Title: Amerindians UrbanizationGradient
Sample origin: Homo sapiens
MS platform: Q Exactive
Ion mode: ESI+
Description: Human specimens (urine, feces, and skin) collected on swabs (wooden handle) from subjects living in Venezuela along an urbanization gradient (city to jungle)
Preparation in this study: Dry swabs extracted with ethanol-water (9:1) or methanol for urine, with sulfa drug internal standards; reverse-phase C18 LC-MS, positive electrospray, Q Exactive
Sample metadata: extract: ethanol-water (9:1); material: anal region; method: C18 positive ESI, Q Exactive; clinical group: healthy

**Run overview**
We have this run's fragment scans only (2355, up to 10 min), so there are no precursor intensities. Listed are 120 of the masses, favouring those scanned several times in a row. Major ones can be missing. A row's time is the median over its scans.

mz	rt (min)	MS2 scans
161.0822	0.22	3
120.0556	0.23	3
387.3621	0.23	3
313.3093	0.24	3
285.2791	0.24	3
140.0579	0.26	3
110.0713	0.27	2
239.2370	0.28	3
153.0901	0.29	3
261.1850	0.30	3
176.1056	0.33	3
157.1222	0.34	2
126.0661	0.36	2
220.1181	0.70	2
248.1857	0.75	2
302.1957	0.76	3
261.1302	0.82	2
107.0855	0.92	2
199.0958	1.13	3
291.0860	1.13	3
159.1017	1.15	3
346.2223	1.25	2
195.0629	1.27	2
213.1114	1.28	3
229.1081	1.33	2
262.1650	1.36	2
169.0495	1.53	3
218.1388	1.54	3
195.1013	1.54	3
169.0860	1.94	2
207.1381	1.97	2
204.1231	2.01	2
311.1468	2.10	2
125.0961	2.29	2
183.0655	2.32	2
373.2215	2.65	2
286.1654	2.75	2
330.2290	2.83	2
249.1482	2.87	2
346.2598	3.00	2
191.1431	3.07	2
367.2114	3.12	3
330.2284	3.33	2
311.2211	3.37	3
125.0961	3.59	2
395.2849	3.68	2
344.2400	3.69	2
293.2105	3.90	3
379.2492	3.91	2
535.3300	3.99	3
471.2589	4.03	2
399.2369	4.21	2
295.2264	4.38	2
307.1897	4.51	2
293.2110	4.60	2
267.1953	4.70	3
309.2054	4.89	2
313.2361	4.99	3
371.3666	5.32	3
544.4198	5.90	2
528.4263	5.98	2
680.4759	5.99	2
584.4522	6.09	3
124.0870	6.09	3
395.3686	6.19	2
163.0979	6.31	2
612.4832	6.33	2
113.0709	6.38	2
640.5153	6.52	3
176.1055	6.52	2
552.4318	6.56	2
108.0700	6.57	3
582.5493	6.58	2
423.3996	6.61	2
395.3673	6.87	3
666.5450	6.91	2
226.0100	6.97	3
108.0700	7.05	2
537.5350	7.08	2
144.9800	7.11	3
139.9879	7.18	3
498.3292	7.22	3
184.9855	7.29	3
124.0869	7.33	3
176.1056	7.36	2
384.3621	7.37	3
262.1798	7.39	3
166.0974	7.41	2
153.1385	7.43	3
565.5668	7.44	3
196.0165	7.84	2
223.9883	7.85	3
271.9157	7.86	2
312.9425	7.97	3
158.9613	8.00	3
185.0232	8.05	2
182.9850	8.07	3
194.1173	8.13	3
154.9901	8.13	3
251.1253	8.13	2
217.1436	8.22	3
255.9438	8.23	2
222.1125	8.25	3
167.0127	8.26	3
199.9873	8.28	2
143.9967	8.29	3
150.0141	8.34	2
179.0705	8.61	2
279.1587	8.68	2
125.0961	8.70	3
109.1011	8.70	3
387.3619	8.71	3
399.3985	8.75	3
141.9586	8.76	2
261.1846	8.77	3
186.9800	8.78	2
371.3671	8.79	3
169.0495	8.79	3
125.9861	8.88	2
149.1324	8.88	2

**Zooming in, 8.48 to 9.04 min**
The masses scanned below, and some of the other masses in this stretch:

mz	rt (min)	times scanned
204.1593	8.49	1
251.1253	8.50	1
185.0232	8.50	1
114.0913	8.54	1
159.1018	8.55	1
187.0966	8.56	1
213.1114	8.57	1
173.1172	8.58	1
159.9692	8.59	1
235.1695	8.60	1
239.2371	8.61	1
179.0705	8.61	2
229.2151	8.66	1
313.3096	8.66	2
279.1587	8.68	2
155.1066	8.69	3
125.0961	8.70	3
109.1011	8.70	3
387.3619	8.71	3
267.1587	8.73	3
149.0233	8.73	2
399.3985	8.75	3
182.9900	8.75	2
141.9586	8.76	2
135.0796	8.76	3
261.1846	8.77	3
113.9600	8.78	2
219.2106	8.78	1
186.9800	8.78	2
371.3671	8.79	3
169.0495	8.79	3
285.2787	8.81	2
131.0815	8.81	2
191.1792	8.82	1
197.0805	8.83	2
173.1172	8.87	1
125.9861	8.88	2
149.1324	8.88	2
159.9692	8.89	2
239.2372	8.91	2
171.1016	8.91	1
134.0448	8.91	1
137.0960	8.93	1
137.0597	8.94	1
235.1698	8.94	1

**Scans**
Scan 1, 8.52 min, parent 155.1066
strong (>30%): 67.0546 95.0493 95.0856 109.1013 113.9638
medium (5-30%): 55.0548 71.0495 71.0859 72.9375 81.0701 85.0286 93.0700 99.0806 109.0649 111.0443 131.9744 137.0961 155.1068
Composition C9H15O2+; not identified further. Confidence 1.00.
Assigned peaks: 55.0548 C4H7+; 67.0546 C5H7+; 71.0495 C4H7O+; 71.0859 C5H11+; 81.0701 C6H9+; 85.0286 C4H5O2+; 93.0700 C7H9+; 95.0493 C6H7O+; 95.0856 C7H11+; 99.0806 C6H11O+; 109.0649 C7H9O+; 109.1013 C8H13+; 111.0443 C6H7O2+; 137.0961 C9H13O+; 155.1068 C9H15O2+ precursor

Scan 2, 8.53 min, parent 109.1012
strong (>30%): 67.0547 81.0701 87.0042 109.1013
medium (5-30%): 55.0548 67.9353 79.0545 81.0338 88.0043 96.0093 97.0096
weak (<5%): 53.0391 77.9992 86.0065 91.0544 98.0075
Composition C8H13+; not identified further. Confidence 1.00.
Assigned peaks: 55.0548 C4H7+; 67.0547 C5H7+; 79.0545 C6H7+; 81.0701 C6H9+; 109.1013 C8H13+ precursor

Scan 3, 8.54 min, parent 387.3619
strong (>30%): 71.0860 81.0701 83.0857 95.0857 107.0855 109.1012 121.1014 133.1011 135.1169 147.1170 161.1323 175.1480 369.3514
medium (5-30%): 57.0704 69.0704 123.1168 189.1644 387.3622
C27H47O+; most likely C27H46O as [M+H]+. No structure assigned. Confidence 0.95. Likely class: Steroids and steroid derivatives.
Assigned peaks: 57.0704 C4H9+; 69.0704 C5H9+; 71.0860 C5H11+; 81.0701 C6H9+; 83.0857 C6H11+; 95.0857 C7H11+; 107.0855 C8H11+; 109.1012 C8H13+; 123.1168 C9H15+; 135.1169 C10H15+; 147.1170 C11H15+; 161.1323 C12H17+; 175.1480 C13H19+; 189.1644 C14H21+; 369.3514 C27H45+; 387.3622 C27H47O+ precursor
Ranked candidates for C27H46O [M+H]+: Cholestan-3-One, CC(C)CCCC(C)C1CCC2C3CCC4CC(=O)CCC4(C)C3CCC12C, p=0.15; CC(C)CCCC(C)C1CCC2C3CCC4CC(O)CCC45CC35CCC12C, p=0.05; something else, p=0.80

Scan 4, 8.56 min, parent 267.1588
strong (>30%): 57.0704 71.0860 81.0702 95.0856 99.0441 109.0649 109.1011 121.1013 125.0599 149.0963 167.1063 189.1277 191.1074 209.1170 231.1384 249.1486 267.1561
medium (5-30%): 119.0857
Composition C15H23O4+; not identified further. Confidence 1.00.
Assigned peaks: 57.0704 C4H9+; 71.0860 C5H11+; 81.0702 C6H9+; 95.0856 C7H11+; 99.0441 C5H7O2+; 109.0649 C7H9O+; 109.1011 C8H13+; 119.0857 C9H11+; 125.0599 C7H9O2+; 167.1063 C10H15O2+; 189.1277 C13H17O+; 191.1074 C12H15O2+; 209.1170 C12H17O3+; 231.1384 C15H19O2+; 249.1486 C15H21O3+

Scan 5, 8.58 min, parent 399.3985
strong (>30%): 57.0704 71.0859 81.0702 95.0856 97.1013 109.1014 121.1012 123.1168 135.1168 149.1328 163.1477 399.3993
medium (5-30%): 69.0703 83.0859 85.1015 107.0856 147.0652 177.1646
Composition C29H51+; not identified further. Confidence 0.92. Likely class: Steroids and steroid derivatives.
Assigned peaks: 57.0704 C4H9+; 69.0703 C5H9+; 71.0859 C5H11+; 81.0702 C6H9+; 83.0859 C6H11+; 85.1015 C6H13+; 95.0856 C7H11+; 97.1013 C7H13+; 107.0856 C8H11+; 109.1014 C8H13+; 123.1168 C9H15+; 135.1168 C10H15+; 149.1328 C11H17+; 163.1477 C12H19+; 177.1646 C13H21+; 399.3993 C29H51+ precursor

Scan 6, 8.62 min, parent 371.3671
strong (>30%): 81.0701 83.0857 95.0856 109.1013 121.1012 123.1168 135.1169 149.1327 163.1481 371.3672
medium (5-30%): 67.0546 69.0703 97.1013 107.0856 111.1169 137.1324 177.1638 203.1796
Composition C27H47+; not identified further. Confidence 1.00. Likely class: Steroids and steroid derivatives.
Assigned peaks: 67.0546 C5H7+; 69.0703 C5H9+; 81.0701 C6H9+; 83.0857 C6H11+; 95.0856 C7H11+; 97.1013 C7H13+; 107.0856 C8H11+; 109.1013 C8H13+; 111.1169 C8H15+; 123.1168 C9H15+; 135.1169 C10H15+; 137.1324 C10H17+; 149.1327 C11H17+; 163.1481 C12H19+; 177.1638 C13H21+; 203.1796 C15H23+; 371.3672 C27H47+ precursor

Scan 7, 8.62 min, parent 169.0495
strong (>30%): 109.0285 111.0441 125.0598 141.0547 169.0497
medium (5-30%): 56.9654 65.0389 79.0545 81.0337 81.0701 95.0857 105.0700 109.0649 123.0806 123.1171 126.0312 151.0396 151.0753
Composition C8H9O4+; not identified further. Confidence 1.00.
Assigned peaks: 65.0389 C5H5+; 79.0545 C6H7+; 81.0337 C5H5O+; 81.0701 C6H9+; 109.0285 C6H5O2+; 111.0441 C6H7O2+; 125.0598 C7H9O2+; 126.0312 C6H6O3+•; 141.0547 C7H9O3+; 151.0396 C8H7O3+; 169.0497 C8H9O4+ precursor

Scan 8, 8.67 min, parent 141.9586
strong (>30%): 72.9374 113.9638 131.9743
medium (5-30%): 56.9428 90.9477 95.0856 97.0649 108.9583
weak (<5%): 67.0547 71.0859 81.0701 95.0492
Reads as inorganic or metal-containing ion. Confidence 0.80.

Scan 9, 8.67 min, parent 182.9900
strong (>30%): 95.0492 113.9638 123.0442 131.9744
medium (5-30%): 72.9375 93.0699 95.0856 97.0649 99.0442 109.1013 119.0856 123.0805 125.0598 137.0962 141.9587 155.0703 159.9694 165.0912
Reads as inorganic or metal-containing ion. A better scan would help confirm this. Confidence 0.78.

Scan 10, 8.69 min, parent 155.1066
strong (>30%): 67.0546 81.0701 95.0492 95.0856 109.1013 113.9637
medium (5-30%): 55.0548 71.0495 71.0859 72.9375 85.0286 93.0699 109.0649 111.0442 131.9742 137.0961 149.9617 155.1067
C9H15O2+; most likely C9H14O2 as [M+H]+. No structure assigned. Confidence 0.79.
Assigned peaks: 55.0548 C4H7+; 67.0546 C5H7+; 71.0495 C4H7O+; 71.0859 C5H11+; 81.0701 C6H9+; 85.0286 C4H5O2+; 93.0699 C7H9+; 95.0492 C6H7O+; 95.0856 C7H11+; 109.0649 C7H9O+; 109.1013 C8H13+; 111.0442 C6H7O2+; 137.0961 C9H13O+; 155.1067 C9H15O2+ precursor
Ranked candidates for C9H14O2 [M+H]+: 5-pent-1-enyloxolan-2-one, CCCC=CC1CCC(=O)O1, p=0.20; something else, p=0.80

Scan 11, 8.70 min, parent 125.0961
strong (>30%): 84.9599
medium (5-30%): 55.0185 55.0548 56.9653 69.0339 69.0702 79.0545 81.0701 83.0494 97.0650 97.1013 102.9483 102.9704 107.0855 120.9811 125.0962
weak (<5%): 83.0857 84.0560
C8H13O+; most likely C8H12O as [M+H]+. No structure assigned. Much of the strong signal is not assigned to this ion.

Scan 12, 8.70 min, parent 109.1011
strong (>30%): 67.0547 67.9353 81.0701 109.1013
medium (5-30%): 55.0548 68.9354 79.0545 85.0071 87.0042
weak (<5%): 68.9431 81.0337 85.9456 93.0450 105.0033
Composition C8H13+; not identified further. Confidence 0.98.
Assigned peaks: 55.0548 C4H7+; 67.0547 C5H7+; 79.0545 C6H7+; 81.0701 C6H9+; 109.1013 C8H13+ precursor
Ranked candidates for C8H12 [M+H]+: 4-Vinylcyclohexene, C=CC1CC=CCC1, p=0.06; 1,3-Octadiene, C1=CCCCCC=C1, p=0.04; something else, p=0.90

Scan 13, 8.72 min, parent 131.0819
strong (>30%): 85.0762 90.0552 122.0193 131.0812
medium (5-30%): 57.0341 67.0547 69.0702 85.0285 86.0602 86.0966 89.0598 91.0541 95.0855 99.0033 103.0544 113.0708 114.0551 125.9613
Composition C5H11N2O2+; not identified further. Confidence 0.96. Likely class: Carboxylic acids and derivatives.
Assigned peaks: 57.0341 C3H5O+; 85.0285 C4H5O2+; 85.0762 C4H9N2+; 86.0602 C4H8NO+; 89.0598 C4H9O2+; 90.0552 C3H8NO2+; 113.0708 C5H9N2O+; 114.0551 C5H8NO2+; 131.0812 C5H11N2O2+ precursor

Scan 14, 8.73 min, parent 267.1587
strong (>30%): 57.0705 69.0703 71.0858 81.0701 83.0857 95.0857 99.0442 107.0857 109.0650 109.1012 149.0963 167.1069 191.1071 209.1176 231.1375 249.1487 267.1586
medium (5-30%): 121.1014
Composition C15H23O4+; not identified further. Confidence 0.99.
Assigned peaks: 57.0705 C4H9+; 69.0703 C5H9+; 71.0858 C5H11+; 81.0701 C6H9+; 83.0857 C6H11+; 95.0857 C7H11+; 99.0442 C5H7O2+; 107.0857 C8H11+; 109.0650 C7H9O+; 109.1012 C8H13+; 167.1069 C10H15O2+; 191.1071 C12H15O2+; 209.1176 C12H17O3+; 231.1375 C15H19O2+; 249.1487 C15H21O3+; 267.1586 C15H23O4+ precursor

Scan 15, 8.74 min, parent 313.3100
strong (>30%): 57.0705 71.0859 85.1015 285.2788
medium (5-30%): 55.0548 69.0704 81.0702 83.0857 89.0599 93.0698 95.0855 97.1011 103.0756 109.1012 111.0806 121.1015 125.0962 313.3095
C20H41O2+; most likely C20H40O2 as [M+H]+. No structure assigned. Confidence 0.97. Likely class: Fatty Acyls.
Assigned peaks: 55.0548 C4H7+; 57.0705 C4H9+; 69.0704 C5H9+; 71.0859 C5H11+; 81.0702 C6H9+; 83.0857 C6H11+; 85.1015 C6H13+; 93.0698 C7H9+; 95.0855 C7H11+; 97.1011 C7H13+; 103.0756 C5H11O2+; 109.1012 C8H13+; 111.0806 C7H11O+; 285.2788 C18H37O2+; 313.3095 C20H41O2+ precursor

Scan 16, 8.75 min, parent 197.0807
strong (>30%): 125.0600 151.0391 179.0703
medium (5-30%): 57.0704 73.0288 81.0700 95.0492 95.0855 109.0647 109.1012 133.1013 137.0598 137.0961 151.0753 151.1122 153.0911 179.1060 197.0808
C10H13O4+; most likely C10H12O4 as [M+H]+. No structure assigned. Confidence 0.91.
Assigned peaks: 57.0704 C4H9+; 73.0288 C3H5O2+; 81.0700 C6H9+; 95.0492 C6H7O+; 95.0855 C7H11+; 109.0647 C7H9O+; 109.1012 C8H13+; 125.0600 C7H9O2+; 137.0598 C8H9O2+; 151.0391 C8H7O3+; 151.0753 C9H11O2+; 153.0911 C9H13O2+; 179.0703 C10H11O3+; 197.0808 C10H13O4+ precursor
Ranked candidates for C10H12O4 [M+H]+: beta-Hydroxypropiovanillone, COc1cc(C(=O)CCO)ccc1O, p=0.10; COc1ccc(O)c(C(=O)CCO)c1 (in silico), p=0.05; something else, p=0.85

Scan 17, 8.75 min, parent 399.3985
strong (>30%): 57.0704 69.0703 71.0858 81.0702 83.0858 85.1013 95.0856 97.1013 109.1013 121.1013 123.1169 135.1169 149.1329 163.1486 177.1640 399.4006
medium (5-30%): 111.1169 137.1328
Composition C29H51+; not identified further. Confidence 0.92. Likely class: Steroids and steroid derivatives.
Assigned peaks: 57.0704 C4H9+; 69.0703 C5H9+; 71.0858 C5H11+; 81.0702 C6H9+; 83.0858 C6H11+; 85.1013 C6H13+; 95.0856 C7H11+; 97.1013 C7H13+; 109.1013 C8H13+; 111.1169 C8H15+; 123.1169 C9H15+; 135.1169 C10H15+; 137.1328 C10H17+; 149.1329 C11H17+; 163.1486 C12H19+; 177.1640 C13H21+; 399.4006 C29H51+ precursor

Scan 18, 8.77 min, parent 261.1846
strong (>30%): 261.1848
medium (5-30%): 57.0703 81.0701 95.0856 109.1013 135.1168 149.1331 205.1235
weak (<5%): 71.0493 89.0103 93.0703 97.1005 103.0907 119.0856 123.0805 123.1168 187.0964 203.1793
Composition C17H25O2+; not identified further. Confidence 0.99.
Assigned peaks: 57.0703 C4H9+; 71.0493 C4H7O+; 81.0701 C6H9+; 93.0703 C7H9+; 95.0856 C7H11+; 97.1005 C7H13+; 109.1013 C8H13+; 119.0856 C9H11+; 123.1168 C9H15+; 135.1168 C10H15+; 149.1331 C11H17+; 203.1793 C15H23+; 205.1235 C13H17O2+; 261.1848 C17H25O2+ precursor

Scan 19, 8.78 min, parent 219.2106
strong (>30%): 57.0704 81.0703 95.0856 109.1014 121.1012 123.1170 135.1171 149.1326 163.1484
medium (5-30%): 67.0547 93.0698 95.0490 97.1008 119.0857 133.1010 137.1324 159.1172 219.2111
Composition C16H27+; not identified further. Confidence 0.99.
Assigned peaks: 57.0704 C4H9+; 67.0547 C5H7+; 81.0703 C6H9+; 93.0698 C7H9+; 95.0856 C7H11+; 97.1008 C7H13+; 109.1014 C8H13+; 119.0857 C9H11+; 123.1170 C9H15+; 135.1171 C10H15+; 137.1324 C10H17+; 149.1326 C11H17+; 163.1484 C12H19+; 219.2111 C16H27+ precursor

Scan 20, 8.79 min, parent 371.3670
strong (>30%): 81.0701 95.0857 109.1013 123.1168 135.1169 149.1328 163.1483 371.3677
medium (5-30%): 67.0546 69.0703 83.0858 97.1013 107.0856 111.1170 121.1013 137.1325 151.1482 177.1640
Composition C27H47+; not identified further. Confidence 1.00. Likely class: Steroids and steroid derivatives.
Assigned peaks: 67.0546 C5H7+; 69.0703 C5H9+; 81.0701 C6H9+; 83.0858 C6H11+; 95.0857 C7H11+; 97.1013 C7H13+; 107.0856 C8H11+; 109.1013 C8H13+; 111.1170 C8H15+; 123.1168 C9H15+; 135.1169 C10H15+; 137.1325 C10H17+; 149.1328 C11H17+; 151.1482 C11H19+; 163.1483 C12H19+; 177.1640 C13H21+; 371.3677 C27H47+ precursor

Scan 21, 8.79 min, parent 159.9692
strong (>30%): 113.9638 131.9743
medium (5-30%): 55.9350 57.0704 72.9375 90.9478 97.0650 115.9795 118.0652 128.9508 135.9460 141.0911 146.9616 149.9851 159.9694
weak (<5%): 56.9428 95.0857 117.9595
Reads as inorganic or metal-containing ion. Confidence 0.80.

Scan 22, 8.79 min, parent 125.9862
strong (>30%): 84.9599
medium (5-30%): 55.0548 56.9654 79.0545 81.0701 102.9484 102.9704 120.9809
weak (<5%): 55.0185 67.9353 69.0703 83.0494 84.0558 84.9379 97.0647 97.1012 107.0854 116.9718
Reads as calcium adduct ion (CaC3H4NO2+). Confidence 0.65.

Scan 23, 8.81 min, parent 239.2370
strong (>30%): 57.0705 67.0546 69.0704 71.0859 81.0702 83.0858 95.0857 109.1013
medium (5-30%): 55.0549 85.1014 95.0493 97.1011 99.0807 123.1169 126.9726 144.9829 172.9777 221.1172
Composition C16H31O+; not identified further. Confidence 1.00. Likely class: Fatty Acyls.
Assigned peaks: 55.0549 C4H7+; 57.0705 C4H9+; 67.0546 C5H7+; 69.0704 C5H9+; 71.0859 C5H11+; 81.0702 C6H9+; 83.0858 C6H11+; 85.1014 C6H13+; 95.0857 C7H11+; 97.1011 C7H13+; 99.0807 C6H11O+; 109.1013 C8H13+; 123.1169 C9H15+

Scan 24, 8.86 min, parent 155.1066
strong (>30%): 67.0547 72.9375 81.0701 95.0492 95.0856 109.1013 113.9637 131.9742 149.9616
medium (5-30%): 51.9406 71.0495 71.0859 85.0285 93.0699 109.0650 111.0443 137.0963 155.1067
Composition C9H15O2+; not identified further. Confidence 1.00.
Assigned peaks: 67.0547 C5H7+; 71.0495 C4H7O+; 71.0859 C5H11+; 81.0701 C6H9+; 85.0285 C4H5O2+; 93.0699 C7H9+; 95.0492 C6H7O+; 95.0856 C7H11+; 109.0650 C7H9O+; 109.1013 C8H13+; 111.0443 C6H7O2+; 137.0963 C9H13O+; 155.1067 C9H15O2+ precursor
Ranked candidates: 5-pentyl-3H-furan-2-one, CCCCCC1=CCC(=O)O1 as [M+H]+, p=0.05; 4-oxononanoic acid, CCCCCC(=O)CCC(=O)O as [M+H-H2O]+, p=0.05; something else, p=0.90

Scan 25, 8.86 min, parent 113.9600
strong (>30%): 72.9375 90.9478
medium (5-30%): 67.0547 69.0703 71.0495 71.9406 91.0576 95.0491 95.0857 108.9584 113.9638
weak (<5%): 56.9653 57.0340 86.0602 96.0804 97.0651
Reads as inorganic or metal-containing ion. A better scan would help confirm this. Confidence 0.76.

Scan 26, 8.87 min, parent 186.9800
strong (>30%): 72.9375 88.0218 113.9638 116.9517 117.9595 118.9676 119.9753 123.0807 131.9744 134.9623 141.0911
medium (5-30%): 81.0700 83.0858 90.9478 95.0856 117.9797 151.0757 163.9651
Reads as inorganic or metal-containing ion. Confidence 0.80.

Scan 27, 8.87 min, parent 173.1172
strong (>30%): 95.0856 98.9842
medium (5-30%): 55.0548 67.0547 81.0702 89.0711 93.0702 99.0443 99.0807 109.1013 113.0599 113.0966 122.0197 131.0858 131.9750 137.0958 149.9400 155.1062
C9H17O3+; most likely C9H16O3 as [M+H]+. No structure assigned. Confidence 0.83.
Assigned peaks: 55.0548 C4H7+; 67.0547 C5H7+; 81.0702 C6H9+; 93.0702 C7H9+; 95.0856 C7H11+; 99.0443 C5H7O2+; 99.0807 C6H11O+; 109.1013 C8H13+; 113.0599 C6H9O2+; 113.0966 C7H13O+; 137.0958 C9H13O+; 155.1062 C9H15O2+
Ranked candidates for C9H16O3 [M+H]+: 6-[(2S)-butan-2-yl]-4-hydroxyoxan-2-one, CCC(C)C1CC(O)CC(=O)O1, p=0.04; 4-hydroxy-4-(2-methylpropyl)oxan-2-one, CC(C)CC1(O)CCOC(=O)C1, p=0.03; 4-tert-butyl-4-hydroxyoxan-2-one, CC(C)(C)C1(O)CCOC(=O)C1, p=0.03; something else, p=0.90

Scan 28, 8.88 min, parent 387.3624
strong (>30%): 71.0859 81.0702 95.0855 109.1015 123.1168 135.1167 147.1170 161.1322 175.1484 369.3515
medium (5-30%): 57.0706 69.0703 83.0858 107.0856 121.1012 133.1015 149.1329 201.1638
C27H47O+; most likely C27H46O as [M+H]+. No structure assigned. Confidence 0.96. Likely class: Steroids and steroid derivatives.
Assigned peaks: 57.0706 C4H9+; 69.0703 C5H9+; 71.0859 C5H11+; 81.0702 C6H9+; 83.0858 C6H11+; 95.0855 C7H11+; 107.0856 C8H11+; 109.1015 C8H13+; 123.1168 C9H15+; 135.1167 C10H15+; 147.1170 C11H15+; 149.1329 C11H17+; 161.1322 C12H17+; 175.1484 C13H19+; 201.1638 C15H21+; 369.3515 C27H45+
Ranked candidates for C27H46O [M+H]+: Cholestan-3-One, CC(C)CCCC(C)C1CCC2C3CCC4CC(=O)CCC4(C)C3CCC12C, p=0.15; CC(C)CCCC(C)C1CCC2C3CCC4CC(O)CCC45CC35CCC12C, p=0.05; something else, p=0.80

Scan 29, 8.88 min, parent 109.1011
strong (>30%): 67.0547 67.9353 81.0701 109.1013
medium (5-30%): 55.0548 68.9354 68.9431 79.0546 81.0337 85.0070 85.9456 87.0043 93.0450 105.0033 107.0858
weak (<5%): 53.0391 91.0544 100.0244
Composition C8H13+; not identified further. Confidence 0.98.
Assigned peaks: 55.0548 C4H7+; 67.0547 C5H7+; 79.0546 C6H7+; 81.0701 C6H9+; 109.1013 C8H13+ precursor
Ranked candidates for C8H12 [M+H]+: 4-Vinylcyclohexene, C=CC1CC=CCC1, p=0.06; 1,3-Octadiene, C1=CCCCCC=C1, p=0.04; something else, p=0.90

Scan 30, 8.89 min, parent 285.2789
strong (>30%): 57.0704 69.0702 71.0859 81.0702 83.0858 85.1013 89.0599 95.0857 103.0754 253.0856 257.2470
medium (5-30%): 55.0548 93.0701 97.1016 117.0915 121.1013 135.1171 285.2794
Likely stearic acid, CCCCCCCCCCCCCCCCCC(=O)O or a close isomer (C18H36O2, [M+H]+). Confidence 0.79. Likely class: Fatty Acyls.
Assigned peaks: 55.0548 C4H7+; 57.0704 C4H9+; 69.0702 C5H9+; 71.0859 C5H11+; 81.0702 C6H9+; 83.0858 C6H11+; 85.1013 C6H13+; 93.0701 C7H9+; 95.0857 C7H11+; 97.1016 C7H13+; 103.0754 C5H11O2+; 117.0915 C6H13O2+; 135.1171 C10H15+; 257.2470 C16H33O2+; 285.2794 C18H37O2+ precursor
Ranked candidates for C18H36O2 [M+H]+: stearic acid, CCCCCCCCCCCCCCCCCC(=O)O, p=0.25; ethyl hexadecanoate, CCCCCCCCCCCCCCCC(=O)OCC, p=0.06; something else, p=0.69

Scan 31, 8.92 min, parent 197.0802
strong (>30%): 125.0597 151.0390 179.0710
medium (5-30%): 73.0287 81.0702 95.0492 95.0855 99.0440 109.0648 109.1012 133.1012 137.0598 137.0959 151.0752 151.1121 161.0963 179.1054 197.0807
C10H13O4+; most likely C10H12O4 as [M+H]+. No structure assigned. Confidence 0.90.
Assigned peaks: 73.0287 C3H5O2+; 81.0702 C6H9+; 95.0492 C6H7O+; 95.0855 C7H11+; 99.0440 C5H7O2+; 109.0648 C7H9O+; 109.1012 C8H13+; 125.0597 C7H9O2+; 137.0598 C8H9O2+; 151.0390 C8H7O3+; 151.0752 C9H11O2+; 179.0710 C10H11O3+; 197.0807 C10H13O4+ precursor

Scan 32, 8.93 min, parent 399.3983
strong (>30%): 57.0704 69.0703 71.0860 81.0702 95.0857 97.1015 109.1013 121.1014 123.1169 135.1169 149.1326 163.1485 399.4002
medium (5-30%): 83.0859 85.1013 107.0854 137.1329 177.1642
Composition C29H51+; not identified further. Confidence 0.92. Likely class: Steroids and steroid derivatives.
Assigned peaks: 57.0704 C4H9+; 69.0703 C5H9+; 71.0860 C5H11+; 81.0702 C6H9+; 83.0859 C6H11+; 85.1013 C6H13+; 95.0857 C7H11+; 97.1015 C7H13+; 107.0854 C8H11+; 109.1013 C8H13+; 123.1169 C9H15+; 135.1169 C10H15+; 137.1329 C10H17+; 149.1326 C11H17+; 163.1485 C12H19+; 177.1642 C13H21+; 399.4002 C29H51+ precursor

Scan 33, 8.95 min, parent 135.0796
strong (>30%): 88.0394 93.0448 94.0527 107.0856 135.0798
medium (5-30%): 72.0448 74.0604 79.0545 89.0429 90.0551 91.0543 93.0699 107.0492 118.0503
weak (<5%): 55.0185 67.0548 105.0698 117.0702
Best ion formula, uncertain: C9H11O+. Possibly formed in the source.

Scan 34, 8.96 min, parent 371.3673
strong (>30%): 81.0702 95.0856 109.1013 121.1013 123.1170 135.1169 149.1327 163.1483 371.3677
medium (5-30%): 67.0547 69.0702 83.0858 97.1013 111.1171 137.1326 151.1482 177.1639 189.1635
Composition C27H47+; not identified further. Confidence 1.00. Likely class: Steroids and steroid derivatives.
Assigned peaks: 67.0547 C5H7+; 69.0702 C5H9+; 81.0702 C6H9+; 83.0858 C6H11+; 95.0856 C7H11+; 97.1013 C7H13+; 109.1013 C8H13+; 111.1171 C8H15+; 123.1170 C9H15+; 135.1169 C10H15+; 137.1326 C10H17+; 149.1327 C11H17+; 151.1482 C11H19+; 163.1483 C12H19+; 177.1639 C13H21+; 189.1635 C14H21+; 371.3677 C27H47+ precursor

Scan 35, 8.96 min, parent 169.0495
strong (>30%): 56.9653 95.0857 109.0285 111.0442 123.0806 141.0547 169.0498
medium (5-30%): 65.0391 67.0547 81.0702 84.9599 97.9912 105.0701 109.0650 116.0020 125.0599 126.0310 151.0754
C8H9O4+; most likely C8H8O4 as [M+H]+. No structure assigned. Confidence 0.92.
Assigned peaks: 65.0391 C5H5+; 67.0547 C5H7+; 81.0702 C6H9+; 109.0285 C6H5O2+; 111.0442 C6H7O2+; 125.0599 C7H9O2+; 126.0310 C6H6O3+•; 141.0547 C7H9O3+; 169.0498 C8H9O4+ precursor

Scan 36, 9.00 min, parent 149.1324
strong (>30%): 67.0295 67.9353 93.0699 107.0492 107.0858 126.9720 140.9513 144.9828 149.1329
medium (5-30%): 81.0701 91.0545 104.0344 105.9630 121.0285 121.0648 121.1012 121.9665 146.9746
Composition C11H17+; not identified further. Much of the strong signal is not assigned to this ion.

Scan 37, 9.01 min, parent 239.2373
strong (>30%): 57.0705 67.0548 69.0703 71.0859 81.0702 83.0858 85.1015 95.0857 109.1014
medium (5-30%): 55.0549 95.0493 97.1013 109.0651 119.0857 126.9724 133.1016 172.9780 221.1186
Composition C16H31O+; not identified further. Confidence 1.00. Likely class: Fatty Acyls.
Assigned peaks: 55.0549 C4H7+; 57.0705 C4H9+; 67.0548 C5H7+; 69.0703 C5H9+; 71.0859 C5H11+; 81.0702 C6H9+; 83.0858 C6H11+; 85.1015 C6H13+; 95.0857 C7H11+; 97.1013 C7H13+; 109.1014 C8H13+

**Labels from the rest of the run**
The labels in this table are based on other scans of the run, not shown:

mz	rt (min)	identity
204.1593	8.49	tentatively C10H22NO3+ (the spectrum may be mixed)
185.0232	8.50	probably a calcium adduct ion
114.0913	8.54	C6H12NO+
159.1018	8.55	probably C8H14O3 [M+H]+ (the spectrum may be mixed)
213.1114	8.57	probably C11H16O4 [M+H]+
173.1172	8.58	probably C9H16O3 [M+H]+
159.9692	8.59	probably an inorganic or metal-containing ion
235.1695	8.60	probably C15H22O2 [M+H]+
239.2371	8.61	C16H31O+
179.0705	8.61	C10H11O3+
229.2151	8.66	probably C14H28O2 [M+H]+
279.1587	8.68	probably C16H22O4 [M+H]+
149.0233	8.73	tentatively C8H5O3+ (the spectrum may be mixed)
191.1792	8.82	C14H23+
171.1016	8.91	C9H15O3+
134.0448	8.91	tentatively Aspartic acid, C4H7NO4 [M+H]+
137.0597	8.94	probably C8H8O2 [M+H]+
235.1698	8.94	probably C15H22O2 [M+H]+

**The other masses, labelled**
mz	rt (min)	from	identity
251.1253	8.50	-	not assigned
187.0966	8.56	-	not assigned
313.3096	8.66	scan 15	probably C20H40O2 [M+H]+
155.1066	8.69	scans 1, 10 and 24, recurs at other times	probably C9H14O2 [M+H]+ (perhaps background, or a peak's tail)
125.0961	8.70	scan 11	probably C8H12O [M+H]+ (the spectrum may be mixed)
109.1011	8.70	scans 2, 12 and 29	C8H13+
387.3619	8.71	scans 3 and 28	probably C27H46O [M+H]+
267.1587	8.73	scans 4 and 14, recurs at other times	C15H23O4+ (perhaps background, or a peak's tail)
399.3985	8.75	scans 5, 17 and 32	C29H51+
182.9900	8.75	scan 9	probably an inorganic or metal-containing ion
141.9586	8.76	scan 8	probably an inorganic or metal-containing ion
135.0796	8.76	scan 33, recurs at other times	tentatively C9H11O+ (perhaps background, or a peak's tail)
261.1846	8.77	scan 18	C17H25O2+
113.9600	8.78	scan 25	probably an inorganic or metal-containing ion
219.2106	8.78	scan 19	C16H27+
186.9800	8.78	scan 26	probably an inorganic or metal-containing ion
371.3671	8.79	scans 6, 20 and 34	C27H47+
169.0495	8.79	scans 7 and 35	probably C8H8O4 [M+H]+
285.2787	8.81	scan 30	likely stearic acid or an isomer, C18H36O2 [M+H]+
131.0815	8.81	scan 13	C5H11N2O2+
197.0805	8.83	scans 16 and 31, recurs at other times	probably C10H12O4 [M+H]+ (perhaps background, or a peak's tail)
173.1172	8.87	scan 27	probably C9H16O3 [M+H]+
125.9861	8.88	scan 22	probably a calcium adduct ion
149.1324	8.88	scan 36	probably C11H17+ (the spectrum may be mixed)
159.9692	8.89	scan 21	probably an inorganic or metal-containing ion
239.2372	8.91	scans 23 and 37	C16H31O+
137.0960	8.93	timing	probably [M+H-2H2O]+ of the molecule that gives 173.1172 (C9H16O3)

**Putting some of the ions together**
- At 8.87 min, 2 masses probably come from one molecule, C9H16O3: 173.1172 [M+H]+ and 137.0960 [M+H-2H2O]+.